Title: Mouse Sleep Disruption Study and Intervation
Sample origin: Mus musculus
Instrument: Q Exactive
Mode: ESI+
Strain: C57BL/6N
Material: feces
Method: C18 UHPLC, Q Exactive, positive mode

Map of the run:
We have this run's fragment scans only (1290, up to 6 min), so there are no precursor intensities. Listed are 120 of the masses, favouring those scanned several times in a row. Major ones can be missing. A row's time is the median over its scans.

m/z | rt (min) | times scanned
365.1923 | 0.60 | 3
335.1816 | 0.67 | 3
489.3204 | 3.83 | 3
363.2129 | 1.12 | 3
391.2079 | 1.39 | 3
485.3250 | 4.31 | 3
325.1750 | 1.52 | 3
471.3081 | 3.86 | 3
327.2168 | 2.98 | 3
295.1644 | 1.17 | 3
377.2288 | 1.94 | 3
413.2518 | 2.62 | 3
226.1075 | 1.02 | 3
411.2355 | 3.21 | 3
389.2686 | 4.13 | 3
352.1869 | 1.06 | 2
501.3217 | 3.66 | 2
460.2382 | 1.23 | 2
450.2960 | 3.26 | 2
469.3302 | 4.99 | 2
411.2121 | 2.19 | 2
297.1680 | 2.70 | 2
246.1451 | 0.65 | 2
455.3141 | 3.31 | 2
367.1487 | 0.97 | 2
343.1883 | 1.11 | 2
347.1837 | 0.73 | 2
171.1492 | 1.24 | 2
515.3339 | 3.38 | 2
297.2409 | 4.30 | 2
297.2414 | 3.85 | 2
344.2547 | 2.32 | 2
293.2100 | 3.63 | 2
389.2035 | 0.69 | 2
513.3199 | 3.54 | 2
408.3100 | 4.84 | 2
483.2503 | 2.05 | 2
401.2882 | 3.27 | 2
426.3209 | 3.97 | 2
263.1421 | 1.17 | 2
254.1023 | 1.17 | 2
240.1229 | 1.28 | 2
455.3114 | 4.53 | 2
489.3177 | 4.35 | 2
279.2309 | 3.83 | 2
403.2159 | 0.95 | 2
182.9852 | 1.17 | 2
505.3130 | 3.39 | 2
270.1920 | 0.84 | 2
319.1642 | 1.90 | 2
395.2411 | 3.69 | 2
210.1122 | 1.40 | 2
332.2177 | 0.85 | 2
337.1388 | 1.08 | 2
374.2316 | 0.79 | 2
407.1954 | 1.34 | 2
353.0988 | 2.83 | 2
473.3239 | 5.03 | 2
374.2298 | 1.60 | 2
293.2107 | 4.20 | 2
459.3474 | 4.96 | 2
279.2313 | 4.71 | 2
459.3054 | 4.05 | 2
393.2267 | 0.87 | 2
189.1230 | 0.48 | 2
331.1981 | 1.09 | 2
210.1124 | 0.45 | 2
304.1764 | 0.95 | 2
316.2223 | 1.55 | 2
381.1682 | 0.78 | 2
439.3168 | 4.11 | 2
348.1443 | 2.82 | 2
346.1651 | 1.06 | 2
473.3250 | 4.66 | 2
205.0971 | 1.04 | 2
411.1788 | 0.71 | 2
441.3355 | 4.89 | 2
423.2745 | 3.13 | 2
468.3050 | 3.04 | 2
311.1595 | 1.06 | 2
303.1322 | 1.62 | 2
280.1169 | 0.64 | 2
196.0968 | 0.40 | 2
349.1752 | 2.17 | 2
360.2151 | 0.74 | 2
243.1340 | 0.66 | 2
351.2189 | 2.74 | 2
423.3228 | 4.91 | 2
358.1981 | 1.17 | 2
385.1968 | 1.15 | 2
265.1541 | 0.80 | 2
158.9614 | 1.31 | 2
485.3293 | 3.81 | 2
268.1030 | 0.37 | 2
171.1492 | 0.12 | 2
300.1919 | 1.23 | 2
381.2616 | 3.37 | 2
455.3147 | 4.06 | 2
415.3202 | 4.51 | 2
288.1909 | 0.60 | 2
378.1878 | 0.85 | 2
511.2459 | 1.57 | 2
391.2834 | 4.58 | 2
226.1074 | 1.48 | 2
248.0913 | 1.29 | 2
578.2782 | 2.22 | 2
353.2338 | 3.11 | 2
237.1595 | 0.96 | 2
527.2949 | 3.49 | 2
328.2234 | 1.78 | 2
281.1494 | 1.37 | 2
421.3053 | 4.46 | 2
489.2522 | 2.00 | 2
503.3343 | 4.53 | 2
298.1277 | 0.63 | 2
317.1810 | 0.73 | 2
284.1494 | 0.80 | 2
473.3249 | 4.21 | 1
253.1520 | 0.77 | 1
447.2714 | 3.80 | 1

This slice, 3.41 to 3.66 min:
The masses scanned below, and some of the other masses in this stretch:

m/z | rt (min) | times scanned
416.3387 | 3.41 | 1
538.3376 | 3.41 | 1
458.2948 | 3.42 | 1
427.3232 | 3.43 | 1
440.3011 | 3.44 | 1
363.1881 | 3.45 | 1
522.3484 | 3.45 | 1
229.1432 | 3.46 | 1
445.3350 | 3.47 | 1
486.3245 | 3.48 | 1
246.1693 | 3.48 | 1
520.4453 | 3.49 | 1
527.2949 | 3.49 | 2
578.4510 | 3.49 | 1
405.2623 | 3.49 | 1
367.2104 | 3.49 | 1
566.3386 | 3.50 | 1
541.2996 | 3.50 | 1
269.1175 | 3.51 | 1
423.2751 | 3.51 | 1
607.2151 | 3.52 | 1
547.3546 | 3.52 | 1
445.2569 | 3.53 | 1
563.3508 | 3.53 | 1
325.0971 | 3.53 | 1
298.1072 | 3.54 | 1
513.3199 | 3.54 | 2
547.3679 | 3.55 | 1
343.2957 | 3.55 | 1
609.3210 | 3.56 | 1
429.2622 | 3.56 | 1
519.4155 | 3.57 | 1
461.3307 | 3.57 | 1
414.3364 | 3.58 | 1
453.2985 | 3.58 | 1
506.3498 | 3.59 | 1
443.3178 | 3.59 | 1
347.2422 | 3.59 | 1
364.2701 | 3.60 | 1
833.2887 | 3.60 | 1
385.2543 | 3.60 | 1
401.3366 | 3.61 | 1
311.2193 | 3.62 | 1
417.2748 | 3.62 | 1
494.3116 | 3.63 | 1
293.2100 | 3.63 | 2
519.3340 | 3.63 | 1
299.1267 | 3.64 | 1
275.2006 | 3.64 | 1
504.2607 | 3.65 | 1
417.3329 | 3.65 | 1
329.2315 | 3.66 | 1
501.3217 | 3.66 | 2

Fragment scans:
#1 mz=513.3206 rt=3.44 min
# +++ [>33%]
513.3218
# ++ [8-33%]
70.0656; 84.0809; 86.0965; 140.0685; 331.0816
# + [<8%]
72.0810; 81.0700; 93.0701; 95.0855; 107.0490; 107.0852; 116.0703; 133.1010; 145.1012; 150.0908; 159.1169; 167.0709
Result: Fragments with one fitting formula: 159.1169 C12H15+, 145.1012 C11H13+, 133.1010 C10H13+, 116.0703 C5H10NO2+, 107.0852 C8H11+, 95.0855 C7H11+, 93.0701 C7H9+, 86.0965 C5H12N+, 84.0809 C5H10N+, 81.0700 C6H9+, 72.0810 C4H10N+, 70.0656 C4H8N+. No formula scored well. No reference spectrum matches.

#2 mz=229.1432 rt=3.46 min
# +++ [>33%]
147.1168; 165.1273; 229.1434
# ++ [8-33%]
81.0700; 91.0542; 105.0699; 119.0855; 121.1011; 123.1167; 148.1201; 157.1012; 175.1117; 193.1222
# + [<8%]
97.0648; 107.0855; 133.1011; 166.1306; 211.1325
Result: [M+H]+ of C12H20O4. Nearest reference: FA 12:2;O2; the fit is partial. The places of the oxygens and of any double bond are not determined. Belongs to fatty acid.
Peak assignments: 81.0700 C6H9+ loss of C6H12O4; 91.0542 C7H7+; 97.0648 C6H9O+ loss of C6H12O3; 105.0699 C8H9+; 107.0855 C8H11+ loss of C4H10O4; 119.0855 C9H11+; 121.1011 C9H13+ loss of C3H8O4; 123.1167 C9H15+ loss of C3H6O4; 133.1011 C10H13+; 147.1168 C11H15+; 157.1012 C12H13+; 165.1273 C11H17O+ loss of CH2O2 + H2O; 175.1117 C12H15O+ loss of 3 H2O; 193.1222 C12H17O2+ loss of 2 H2O; 229.1434 C12H21O4+ (precursor)

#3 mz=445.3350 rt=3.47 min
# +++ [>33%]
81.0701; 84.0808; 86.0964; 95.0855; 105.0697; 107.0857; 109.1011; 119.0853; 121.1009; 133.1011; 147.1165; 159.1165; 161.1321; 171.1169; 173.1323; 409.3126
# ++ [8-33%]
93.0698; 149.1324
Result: Losses from the precursor: 2 H2O to 409.3126. Fragments with one fitting formula: 173.1323 C13H17+, 171.1169 C13H15+, 161.1321 C12H17+, 159.1165 C12H15+, 149.1324 C11H17+, 147.1165 C11H15+, 133.1011 C10H13+, 121.1009 C9H13+, 119.0853 C9H11+, 109.1011 C8H13+, 107.0857 C8H11+, 105.0697 C8H9+, 95.0855 C7H11+, 93.0698 C7H9+, 86.0964 C5H12N+, 84.0808 C5H10N+, 81.0701 C6H9+. No formula scored well. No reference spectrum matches.

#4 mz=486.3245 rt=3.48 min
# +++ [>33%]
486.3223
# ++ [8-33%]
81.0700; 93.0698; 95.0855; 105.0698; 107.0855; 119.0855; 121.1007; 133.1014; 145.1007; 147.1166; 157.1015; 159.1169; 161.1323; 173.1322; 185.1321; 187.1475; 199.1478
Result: Ranked ion formulas (unconfirmed): C26H48NO5S+, score 0.59. Assuming C26H48NO5S+: fragments: 199.1478 C15H19+, 187.1475 C14H19+, 185.1321 C14H17+, 173.1322 C13H17+, 161.1323 C12H17+, 159.1169 C12H15+, 157.1015 C12H13+, 147.1166 C11H15+, 145.1007 C11H13+, 133.1014 C10H13+, 121.1007 C9H13+, 119.0855 C9H11+, 107.0855 C8H11+, 105.0698 C8H9+, 95.0855 C7H11+, 93.0698 C7H9+, 81.0700 C6H9+. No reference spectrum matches.

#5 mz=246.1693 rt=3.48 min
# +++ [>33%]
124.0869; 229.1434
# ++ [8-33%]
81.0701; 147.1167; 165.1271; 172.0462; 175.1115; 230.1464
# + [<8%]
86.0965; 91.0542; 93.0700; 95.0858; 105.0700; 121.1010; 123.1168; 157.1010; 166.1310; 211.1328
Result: Elutes with scan 2, and together they fit one molecule, C12H20O4, as [M+H]+ there and [M+NH4]+ here. The ion is then C12H24NO4+.
Peak assignments: 81.0701 C6H9+ loss of C6H15NO4; 93.0700 C7H9+; 105.0700 C8H9+; 121.1010 C9H13+; 123.1168 C9H15+ loss of C3H9NO4; 147.1167 C11H15+; 157.1010 C12H13+; 165.1271 C11H17O+; 175.1115 C12H15O+; 211.1328 C12H19O3+ loss of H2O + NH3; 229.1434 C12H21O4+ loss of NH3

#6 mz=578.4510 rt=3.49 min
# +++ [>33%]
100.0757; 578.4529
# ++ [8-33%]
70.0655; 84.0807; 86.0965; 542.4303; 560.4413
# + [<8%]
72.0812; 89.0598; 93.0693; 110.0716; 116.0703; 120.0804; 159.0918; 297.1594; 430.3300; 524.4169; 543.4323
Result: Best ion formula, uncertain: C33H60N3O5+. (p = 0.80).
Peak assignments: 70.0655 C4H8N+; 72.0812 C4H10N+; 84.0807 C5H10N+; 86.0965 C5H12N+; 93.0693 C7H9+; 100.0757 C5H10NO+; 110.0716 C5H8N3+; 116.0703 C5H10NO2+; 159.0918 C10H11N2+; 297.1594 C18H21N2O2+; 542.4303 C33H56N3O3+ loss of 2 H2O; 560.4413 C33H58N3O4+ loss of H2O; 578.4529 C33H60N3O5+ (precursor)

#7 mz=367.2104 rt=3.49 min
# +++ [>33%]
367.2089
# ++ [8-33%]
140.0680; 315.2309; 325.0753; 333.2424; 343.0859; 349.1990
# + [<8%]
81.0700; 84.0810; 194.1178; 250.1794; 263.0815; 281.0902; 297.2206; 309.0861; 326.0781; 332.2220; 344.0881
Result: Losses from the precursor: H2O to 349.1990. Fragments with one fitting formula: 84.0810 C5H10N+, 81.0700 C6H9+. No formula scored well. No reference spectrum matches.

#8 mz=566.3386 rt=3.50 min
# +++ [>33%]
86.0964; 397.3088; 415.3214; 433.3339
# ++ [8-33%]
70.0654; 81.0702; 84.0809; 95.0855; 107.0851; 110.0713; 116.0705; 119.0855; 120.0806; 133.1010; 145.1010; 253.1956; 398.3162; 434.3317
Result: Best ion formula, uncertain: C27H52NO9S+. (p = 0.81). Likely class: Steroids and steroid derivatives.
Peak assignments: 81.0702 C6H9+; 95.0855 C7H11+; 107.0851 C8H11+; 119.0855 C9H11+; 133.1010 C10H13+; 145.1010 C11H13+; 253.1956 C19H25+; 415.3214 C24H47O3S+ loss of C3H5NO6; 433.3339 C24H49O4S+ loss of C3H3NO5; 434.3317 C23H48NO4S+ loss of C4H4O5

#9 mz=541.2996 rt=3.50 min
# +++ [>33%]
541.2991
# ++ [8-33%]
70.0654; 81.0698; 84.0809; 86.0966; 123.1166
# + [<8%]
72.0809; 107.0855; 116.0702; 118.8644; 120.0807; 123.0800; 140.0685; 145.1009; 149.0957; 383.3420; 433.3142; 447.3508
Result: Fragments with one fitting formula: 145.1009 C11H13+, 123.1166 C9H15+, 116.0702 C5H10NO2+, 107.0855 C8H11+, 86.0966 C5H12N+, 84.0809 C5H10N+, 81.0698 C6H9+, 72.0809 C4H10N+, 70.0654 C4H8N+. No formula scored well. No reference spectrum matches.

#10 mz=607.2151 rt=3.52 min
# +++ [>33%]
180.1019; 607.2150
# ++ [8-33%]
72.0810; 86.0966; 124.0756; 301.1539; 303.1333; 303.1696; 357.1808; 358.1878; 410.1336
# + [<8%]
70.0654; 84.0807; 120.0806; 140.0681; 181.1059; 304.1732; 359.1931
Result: Fragments with one fitting formula: 86.0966 C5H12N+, 84.0807 C5H10N+, 72.0810 C4H10N+, 70.0654 C4H8N+. No formula scored well. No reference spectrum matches.

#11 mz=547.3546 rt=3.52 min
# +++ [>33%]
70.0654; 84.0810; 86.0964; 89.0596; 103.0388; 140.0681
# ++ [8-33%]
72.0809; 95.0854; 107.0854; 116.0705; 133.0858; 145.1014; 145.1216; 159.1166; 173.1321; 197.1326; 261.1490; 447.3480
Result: Fragments with one fitting formula: 173.1321 C13H17+, 159.1166 C12H15+, 145.1014 C11H13+, 116.0705 C5H10NO2+, 107.0854 C8H11+, 103.0388 C4H7O3+, 95.0854 C7H11+, 89.0596 C4H9O2+, 86.0964 C5H12N+, 84.0810 C5H10N+, 72.0809 C4H10N+, 70.0654 C4H8N+. No formula scored well. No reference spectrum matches.

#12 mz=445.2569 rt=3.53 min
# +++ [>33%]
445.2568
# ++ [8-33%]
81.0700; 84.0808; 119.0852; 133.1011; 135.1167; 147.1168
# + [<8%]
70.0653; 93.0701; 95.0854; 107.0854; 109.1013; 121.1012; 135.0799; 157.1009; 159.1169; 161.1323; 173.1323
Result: Fragments with one fitting formula: 173.1323 C13H17+, 161.1323 C12H17+, 159.1169 C12H15+, 157.1009 C12H13+, 147.1168 C11H15+, 135.1167 C10H15+, 133.1011 C10H13+, 121.1012 C9H13+, 119.0852 C9H11+, 109.1013 C8H13+, 107.0854 C8H11+, 95.0854 C7H11+, 93.0701 C7H9+, 84.0808 C5H10N+, 81.0700 C6H9+, 70.0653 C4H8N+. No formula scored well. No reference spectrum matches.

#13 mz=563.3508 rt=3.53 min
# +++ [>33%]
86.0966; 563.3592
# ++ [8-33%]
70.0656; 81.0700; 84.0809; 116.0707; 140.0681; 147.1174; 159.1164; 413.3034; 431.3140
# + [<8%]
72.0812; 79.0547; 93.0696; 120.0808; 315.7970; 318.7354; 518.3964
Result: Fragments with one fitting formula: 159.1164 C12H15+, 147.1174 C11H15+, 116.0707 C5H10NO2+, 93.0696 C7H9+, 86.0966 C5H12N+, 84.0809 C5H10N+, 81.0700 C6H9+, 79.0547 C6H7+, 72.0812 C4H10N+, 70.0656 C4H8N+. No formula scored well. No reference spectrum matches.

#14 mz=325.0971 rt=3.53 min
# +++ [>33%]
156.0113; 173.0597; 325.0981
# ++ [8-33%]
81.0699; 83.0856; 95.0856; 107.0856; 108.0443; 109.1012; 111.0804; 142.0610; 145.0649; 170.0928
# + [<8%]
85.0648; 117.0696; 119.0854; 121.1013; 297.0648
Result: Likely formula C13H16N4O4S ([M+H]+, ion C13H17N4O4S+). (p = 0.74). Likely class: Benzene and substituted derivatives.
Peak assignments: 81.0699 C6H9+; 83.0856 C6H11+; 85.0648 C5H9O+; 95.0856 C7H11+; 107.0856 C8H11+; 108.0443 C6H6NO+; 109.1012 C8H13+; 111.0804 C7H11O+; 117.0696 C9H9+; 119.0854 C9H11+; 121.1013 C9H13+; 142.0610 C5H8N3O2+ loss of C8H9NO2S; 145.0649 C10H9O+ loss of C3H8N4O3S; 156.0113 C6H6NO2S+ loss of C7H11N3O2; 170.0928 C7H12N3O2+ loss of C6H5NO2S; 173.0597 C11H9O2+ loss of C2H8N4O2S; 297.0648 C11H13N4O4S+ loss of C2H4; 325.0981 C13H17N4O4S+ (precursor)

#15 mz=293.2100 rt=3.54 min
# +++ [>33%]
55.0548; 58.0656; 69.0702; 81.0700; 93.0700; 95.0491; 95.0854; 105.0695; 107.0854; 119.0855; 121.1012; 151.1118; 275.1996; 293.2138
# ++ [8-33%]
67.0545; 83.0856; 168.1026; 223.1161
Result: Losses from the precursor: H2O to 275.1996. Fragments with one fitting formula: 121.1012 C9H13+, 119.0855 C9H11+, 107.0854 C8H11+, 105.0695 C8H9+, 95.0854 C7H11+, 93.0700 C7H9+, 83.0856 C6H11+, 81.0700 C6H9+, 69.0702 C5H9+, 67.0545 C5H7+, 58.0656 C3H8N+, 55.0548 C4H7+. No formula scored well. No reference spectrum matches.

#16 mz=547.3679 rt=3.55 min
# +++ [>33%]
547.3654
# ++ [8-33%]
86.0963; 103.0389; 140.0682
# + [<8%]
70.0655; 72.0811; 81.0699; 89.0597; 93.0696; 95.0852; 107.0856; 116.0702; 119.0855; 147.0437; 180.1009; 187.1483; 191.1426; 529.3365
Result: Fragments with one fitting formula: 119.0855 C9H11+, 116.0702 C5H10NO2+, 107.0856 C8H11+, 103.0389 C4H7O3+, 95.0852 C7H11+, 93.0696 C7H9+, 89.0597 C4H9O2+, 86.0963 C5H12N+, 81.0699 C6H9+, 72.0811 C4H10N+, 70.0655 C4H8N+. No formula scored well. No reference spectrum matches.

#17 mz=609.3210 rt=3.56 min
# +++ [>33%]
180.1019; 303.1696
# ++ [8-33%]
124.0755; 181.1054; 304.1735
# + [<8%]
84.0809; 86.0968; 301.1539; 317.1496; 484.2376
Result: Likely formula C33H44N4O7 ([M+H]+, ion C33H45N4O7+). (p = 0.86). Likely class: Tetrapyrroles and derivatives.
Peak assignments: 84.0809 C5H10N+; 86.0968 C5H12N+; 124.0755 C7H10NO+; 180.1019 C10H14NO2+; 301.1539 C17H21N2O3+; 303.1696 C17H23N2O3+

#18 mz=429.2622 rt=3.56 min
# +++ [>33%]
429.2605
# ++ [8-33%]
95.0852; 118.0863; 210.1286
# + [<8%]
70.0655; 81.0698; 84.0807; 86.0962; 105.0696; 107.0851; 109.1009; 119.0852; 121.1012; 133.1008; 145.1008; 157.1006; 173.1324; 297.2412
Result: Fragments with one fitting formula: 173.1324 C13H17+, 145.1008 C11H13+, 133.1008 C10H13+, 121.1012 C9H13+, 119.0852 C9H11+, 118.0863 C5H12NO2+, 109.1009 C8H13+, 107.0851 C8H11+, 105.0696 C8H9+, 95.0852 C7H11+, 86.0962 C5H12N+, 84.0807 C5H10N+, 81.0698 C6H9+, 70.0655 C4H8N+. No formula scored well. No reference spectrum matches.

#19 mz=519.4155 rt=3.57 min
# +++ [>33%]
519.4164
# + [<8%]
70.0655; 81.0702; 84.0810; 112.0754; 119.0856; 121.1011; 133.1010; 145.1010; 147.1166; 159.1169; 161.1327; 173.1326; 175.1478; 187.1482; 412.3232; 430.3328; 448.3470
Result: Likely formula C31H54N2O4 ([M+H]+, ion C31H55N2O4+). A better scan would help confirm this. (p = 0.75).
Peak assignments: 70.0655 C4H8N+; 81.0702 C6H9+; 84.0810 C5H10N+; 112.0754 C6H10NO+; 119.0856 C9H11+; 121.1011 C9H13+; 133.1010 C10H13+; 145.1010 C11H13+; 147.1166 C11H15+; 159.1169 C12H15+; 161.1327 C12H17+; 173.1326 C13H17+; 175.1478 C13H19+; 187.1482 C14H19+; 430.3328 C27H44NO3+ loss of C4H11NO; 519.4164 C31H55N2O4+ (precursor)

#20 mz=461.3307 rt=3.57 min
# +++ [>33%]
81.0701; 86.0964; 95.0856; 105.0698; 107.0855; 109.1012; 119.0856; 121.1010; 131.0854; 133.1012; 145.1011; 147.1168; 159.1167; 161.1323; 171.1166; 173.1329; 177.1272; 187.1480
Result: Fragments with one fitting formula: 173.1329 C13H17+, 171.1166 C13H15+, 161.1323 C12H17+, 159.1167 C12H15+, 147.1168 C11H15+, 145.1011 C11H13+, 133.1012 C10H13+, 131.0854 C10H11+, 121.1010 C9H13+, 119.0856 C9H11+, 109.1012 C8H13+, 107.0855 C8H11+, 105.0698 C8H9+, 95.0856 C7H11+, 86.0964 C5H12N+, 81.0701 C6H9+. No formula scored well. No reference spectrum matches.

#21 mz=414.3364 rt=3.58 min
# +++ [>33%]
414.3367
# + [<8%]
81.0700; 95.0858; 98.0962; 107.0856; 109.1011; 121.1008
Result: Likely formula C27H43NO2 ([M+H]+, ion C27H44NO2+). (p = 0.89).
Ranked candidates for C27H43NO2 [M+H]+: Ebeiedinone, CC1CCC2C(C)C3CCC4C(CC5C4CC(=O)C4CC(O)CCC45C)C3CN2C1: 18%; Petiline, CC1CCC(C(C)C2CCC3C4CC(=O)C5CC(O)CCC5(C)C4CCC23C)=NC1: 14%; other: 68%
Peak assignments: 81.0700 C6H9+; 95.0858 C7H11+; 98.0962 C6H12N+; 107.0856 C8H11+; 109.1011 C8H13+; 121.1008 C9H13+; 414.3367 C27H44NO2+ (precursor)

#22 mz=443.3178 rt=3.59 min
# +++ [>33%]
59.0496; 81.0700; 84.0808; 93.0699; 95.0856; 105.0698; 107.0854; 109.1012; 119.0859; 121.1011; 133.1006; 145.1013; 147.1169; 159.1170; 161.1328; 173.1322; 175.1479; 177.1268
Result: Fragments with one fitting formula: 173.1322 C13H17+, 161.1328 C12H17+, 159.1170 C12H15+, 147.1169 C11H15+, 145.1013 C11H13+, 121.1011 C9H13+, 119.0859 C9H11+, 109.1012 C8H13+, 107.0854 C8H11+, 105.0698 C8H9+, 95.0856 C7H11+, 93.0699 C7H9+, 84.0808 C5H10N+, 81.0700 C6H9+, 59.0496 C3H7O+. No formula scored well. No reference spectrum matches.

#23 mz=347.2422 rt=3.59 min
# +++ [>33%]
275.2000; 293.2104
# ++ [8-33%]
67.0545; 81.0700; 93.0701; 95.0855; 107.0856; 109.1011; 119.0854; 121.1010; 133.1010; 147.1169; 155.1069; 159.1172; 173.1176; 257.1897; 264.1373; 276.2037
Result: Likely formula C18H34O6 ([M+H]+, ion C18H35O6+). (p = 0.97). Likely class: Fatty Acyls.
Peak assignments: 67.0545 C5H7+; 81.0700 C6H9+; 93.0701 C7H9+; 95.0855 C7H11+; 107.0856 C8H11+; 109.1011 C8H13+; 119.0854 C9H11+; 121.1010 C9H13+; 133.1010 C10H13+; 147.1169 C11H15+; 155.1069 C9H15O2+ loss of C9H20O4; 159.1172 C12H15+; 173.1176 C9H17O3+ loss of C9H18O3; 257.1897 C18H25O+; 275.2000 C18H27O2+; 293.2104 C18H29O3+ loss of 3 H2O

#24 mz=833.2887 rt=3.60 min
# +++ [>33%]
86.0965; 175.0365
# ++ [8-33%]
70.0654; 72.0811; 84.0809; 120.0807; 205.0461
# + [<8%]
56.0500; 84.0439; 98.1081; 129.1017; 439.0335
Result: Fragments with one fitting formula: 86.0965 C5H12N+, 84.0809 C5H10N+, 72.0811 C4H10N+, 70.0654 C4H8N+. No formula scored well. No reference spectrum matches.

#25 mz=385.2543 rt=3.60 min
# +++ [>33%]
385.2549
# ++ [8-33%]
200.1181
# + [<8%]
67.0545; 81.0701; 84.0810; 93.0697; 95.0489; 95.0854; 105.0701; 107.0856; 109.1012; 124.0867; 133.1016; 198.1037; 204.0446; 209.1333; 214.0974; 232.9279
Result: Fragments with one fitting formula: 133.1016 C10H13+, 109.1012 C8H13+, 107.0856 C8H11+, 105.0701 C8H9+, 95.0854 C7H11+, 93.0697 C7H9+, 84.0810 C5H10N+, 81.0701 C6H9+, 67.0545 C5H7+. No formula scored well. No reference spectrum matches.

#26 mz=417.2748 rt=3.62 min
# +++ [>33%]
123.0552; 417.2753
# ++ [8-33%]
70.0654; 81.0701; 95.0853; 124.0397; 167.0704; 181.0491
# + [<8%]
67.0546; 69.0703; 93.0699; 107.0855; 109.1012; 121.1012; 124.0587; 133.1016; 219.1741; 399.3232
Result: Fragments with one fitting formula: 133.1016 C10H13+, 121.1012 C9H13+, 109.1012 C8H13+, 107.0855 C8H11+, 95.0853 C7H11+, 93.0699 C7H9+, 81.0701 C6H9+, 70.0654 C4H8N+, 69.0703 C5H9+, 67.0546 C5H7+. Ranked ion formulas (unconfirmed): C24H37N2O4+, score 0.30. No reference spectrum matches.

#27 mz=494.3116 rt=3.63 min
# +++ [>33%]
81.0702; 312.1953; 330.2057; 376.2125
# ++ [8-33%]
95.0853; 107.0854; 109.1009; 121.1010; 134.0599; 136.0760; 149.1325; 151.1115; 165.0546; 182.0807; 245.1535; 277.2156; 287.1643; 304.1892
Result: Likely formula C27H43NO7 ([M+H]+, ion C27H44NO7+). (p = 0.86). Likely class: Carboxylic acids and derivatives. A better scan would help confirm this.
Peak assignments: 81.0702 C6H9+; 95.0853 C7H11+; 107.0854 C8H11+; 109.1009 C8H13+; 121.1010 C9H13+; 134.0599 C8H8NO+; 136.0760 C8H10NO+; 149.1325 C11H17+; 151.1115 C10H15O+; 165.0546 C9H9O3+; 182.0807 C9H12NO3+; 245.1535 C16H21O2+; 277.2156 C18H29O2+; 287.1643 C18H23O3+; 304.1892 C18H26NO3+ loss of C9H18O4; 312.1953 C17H28O5+•; 330.2057 C20H28NO3+ loss of C7H16O4; 376.2125 C21H30NO5+ loss of C6H14O2

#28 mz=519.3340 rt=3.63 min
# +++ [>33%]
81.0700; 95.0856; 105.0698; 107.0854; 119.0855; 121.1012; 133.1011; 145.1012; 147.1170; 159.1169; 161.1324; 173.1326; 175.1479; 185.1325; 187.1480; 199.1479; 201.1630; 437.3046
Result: Best ion formula, uncertain: C30H47O7+. (p = 0.88).
Peak assignments: 81.0700 C6H9+; 95.0856 C7H11+; 105.0698 C8H9+; 107.0854 C8H11+; 119.0855 C9H11+; 121.1012 C9H13+; 133.1011 C10H13+; 145.1012 C11H13+; 147.1170 C11H15+; 159.1169 C12H15+; 161.1324 C12H17+; 173.1326 C13H17+; 175.1479 C13H19+; 185.1325 C14H17+; 187.1480 C14H19+; 199.1479 C15H19+; 201.1630 C15H21+; 437.3046 C29H41O3+

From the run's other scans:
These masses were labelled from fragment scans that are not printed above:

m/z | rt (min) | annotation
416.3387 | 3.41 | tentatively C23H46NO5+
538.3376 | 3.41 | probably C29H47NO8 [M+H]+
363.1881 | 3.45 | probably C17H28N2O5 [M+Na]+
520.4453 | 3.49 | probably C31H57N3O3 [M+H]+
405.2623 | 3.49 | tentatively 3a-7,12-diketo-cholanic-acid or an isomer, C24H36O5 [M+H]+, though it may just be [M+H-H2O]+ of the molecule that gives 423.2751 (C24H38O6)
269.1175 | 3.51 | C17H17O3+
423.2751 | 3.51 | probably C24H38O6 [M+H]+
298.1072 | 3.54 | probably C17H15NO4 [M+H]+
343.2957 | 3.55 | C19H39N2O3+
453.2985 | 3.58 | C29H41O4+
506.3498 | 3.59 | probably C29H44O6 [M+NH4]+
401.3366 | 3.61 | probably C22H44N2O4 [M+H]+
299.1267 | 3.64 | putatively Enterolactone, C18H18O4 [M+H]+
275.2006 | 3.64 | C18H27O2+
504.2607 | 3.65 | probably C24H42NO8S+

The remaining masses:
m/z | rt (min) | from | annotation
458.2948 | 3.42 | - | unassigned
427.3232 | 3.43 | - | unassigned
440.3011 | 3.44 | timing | probably [M+NH4]+ of the molecule that gives 423.2751 (C24H38O6)
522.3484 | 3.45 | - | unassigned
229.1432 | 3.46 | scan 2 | tentatively FA 12:2;O2 or an isomer, C12H20O4 [M+H]+
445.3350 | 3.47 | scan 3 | unassigned
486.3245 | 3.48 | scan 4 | unassigned
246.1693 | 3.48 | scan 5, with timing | probably [M+NH4]+ of the molecule that gives 229.1432 (tentatively FA 12:2;O2 or an isomer)
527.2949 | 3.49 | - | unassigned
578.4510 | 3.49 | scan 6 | tentatively C33H60N3O5+
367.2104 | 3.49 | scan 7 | unassigned
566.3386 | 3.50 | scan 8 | tentatively C27H52NO9S+
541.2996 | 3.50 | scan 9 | unassigned
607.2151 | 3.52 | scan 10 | unassigned
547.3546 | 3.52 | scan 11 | unassigned
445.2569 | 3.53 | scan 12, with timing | probably [M+Na]+ of the molecule that gives 423.2751 (C24H38O6)
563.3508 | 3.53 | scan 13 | unassigned
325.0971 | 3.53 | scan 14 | probably C13H16N4O4S [M+H]+
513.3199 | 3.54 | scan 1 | unassigned
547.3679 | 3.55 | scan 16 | unassigned
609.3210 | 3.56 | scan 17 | probably C33H44N4O7 [M+H]+
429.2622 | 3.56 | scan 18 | unassigned
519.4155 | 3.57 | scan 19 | probably C31H54N2O4 [M+H]+
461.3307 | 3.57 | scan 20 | unassigned
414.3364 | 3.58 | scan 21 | probably C27H43NO2 [M+H]+
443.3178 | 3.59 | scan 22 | unassigned
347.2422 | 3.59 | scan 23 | probably C18H34O6 [M+H]+
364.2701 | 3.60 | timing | probably [M+NH4]+ of the molecule that gives 347.2422 (C18H34O6)
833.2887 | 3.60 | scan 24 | unassigned
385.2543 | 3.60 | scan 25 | unassigned
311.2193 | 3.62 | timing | probably [M+H-2H2O]+ of the molecule that gives 347.2422 (C18H34O6)
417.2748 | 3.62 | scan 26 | unassigned
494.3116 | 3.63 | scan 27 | probably C27H43NO7 [M+H]+
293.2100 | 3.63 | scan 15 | unassigned
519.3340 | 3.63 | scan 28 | tentatively C30H47O7+
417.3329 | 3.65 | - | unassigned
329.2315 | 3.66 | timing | probably [M+H-H2O]+ of the molecule that gives 347.2422 (C18H34O6)
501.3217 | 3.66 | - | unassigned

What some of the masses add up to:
- At 3.46 min, 2 masses probably come from one molecule, tentatively FA 12:2;O2 or an isomer (C12H20O4): 229.1432 [M+H]+ and 246.1693 [M+NH4]+.
- At 3.51 min, 3 masses probably come from one molecule, C24H38O6: 423.2751 [M+H]+, 445.2569 [M+Na]+ and 440.3011 [M+NH4]+.
- At 3.59 min, 4 masses probably come from one molecule, C18H34O6: 347.2422 [M+H]+, 364.2701 [M+NH4]+, 329.2315 [M+H-H2O]+ and 311.2193 [M+H-2H2O]+.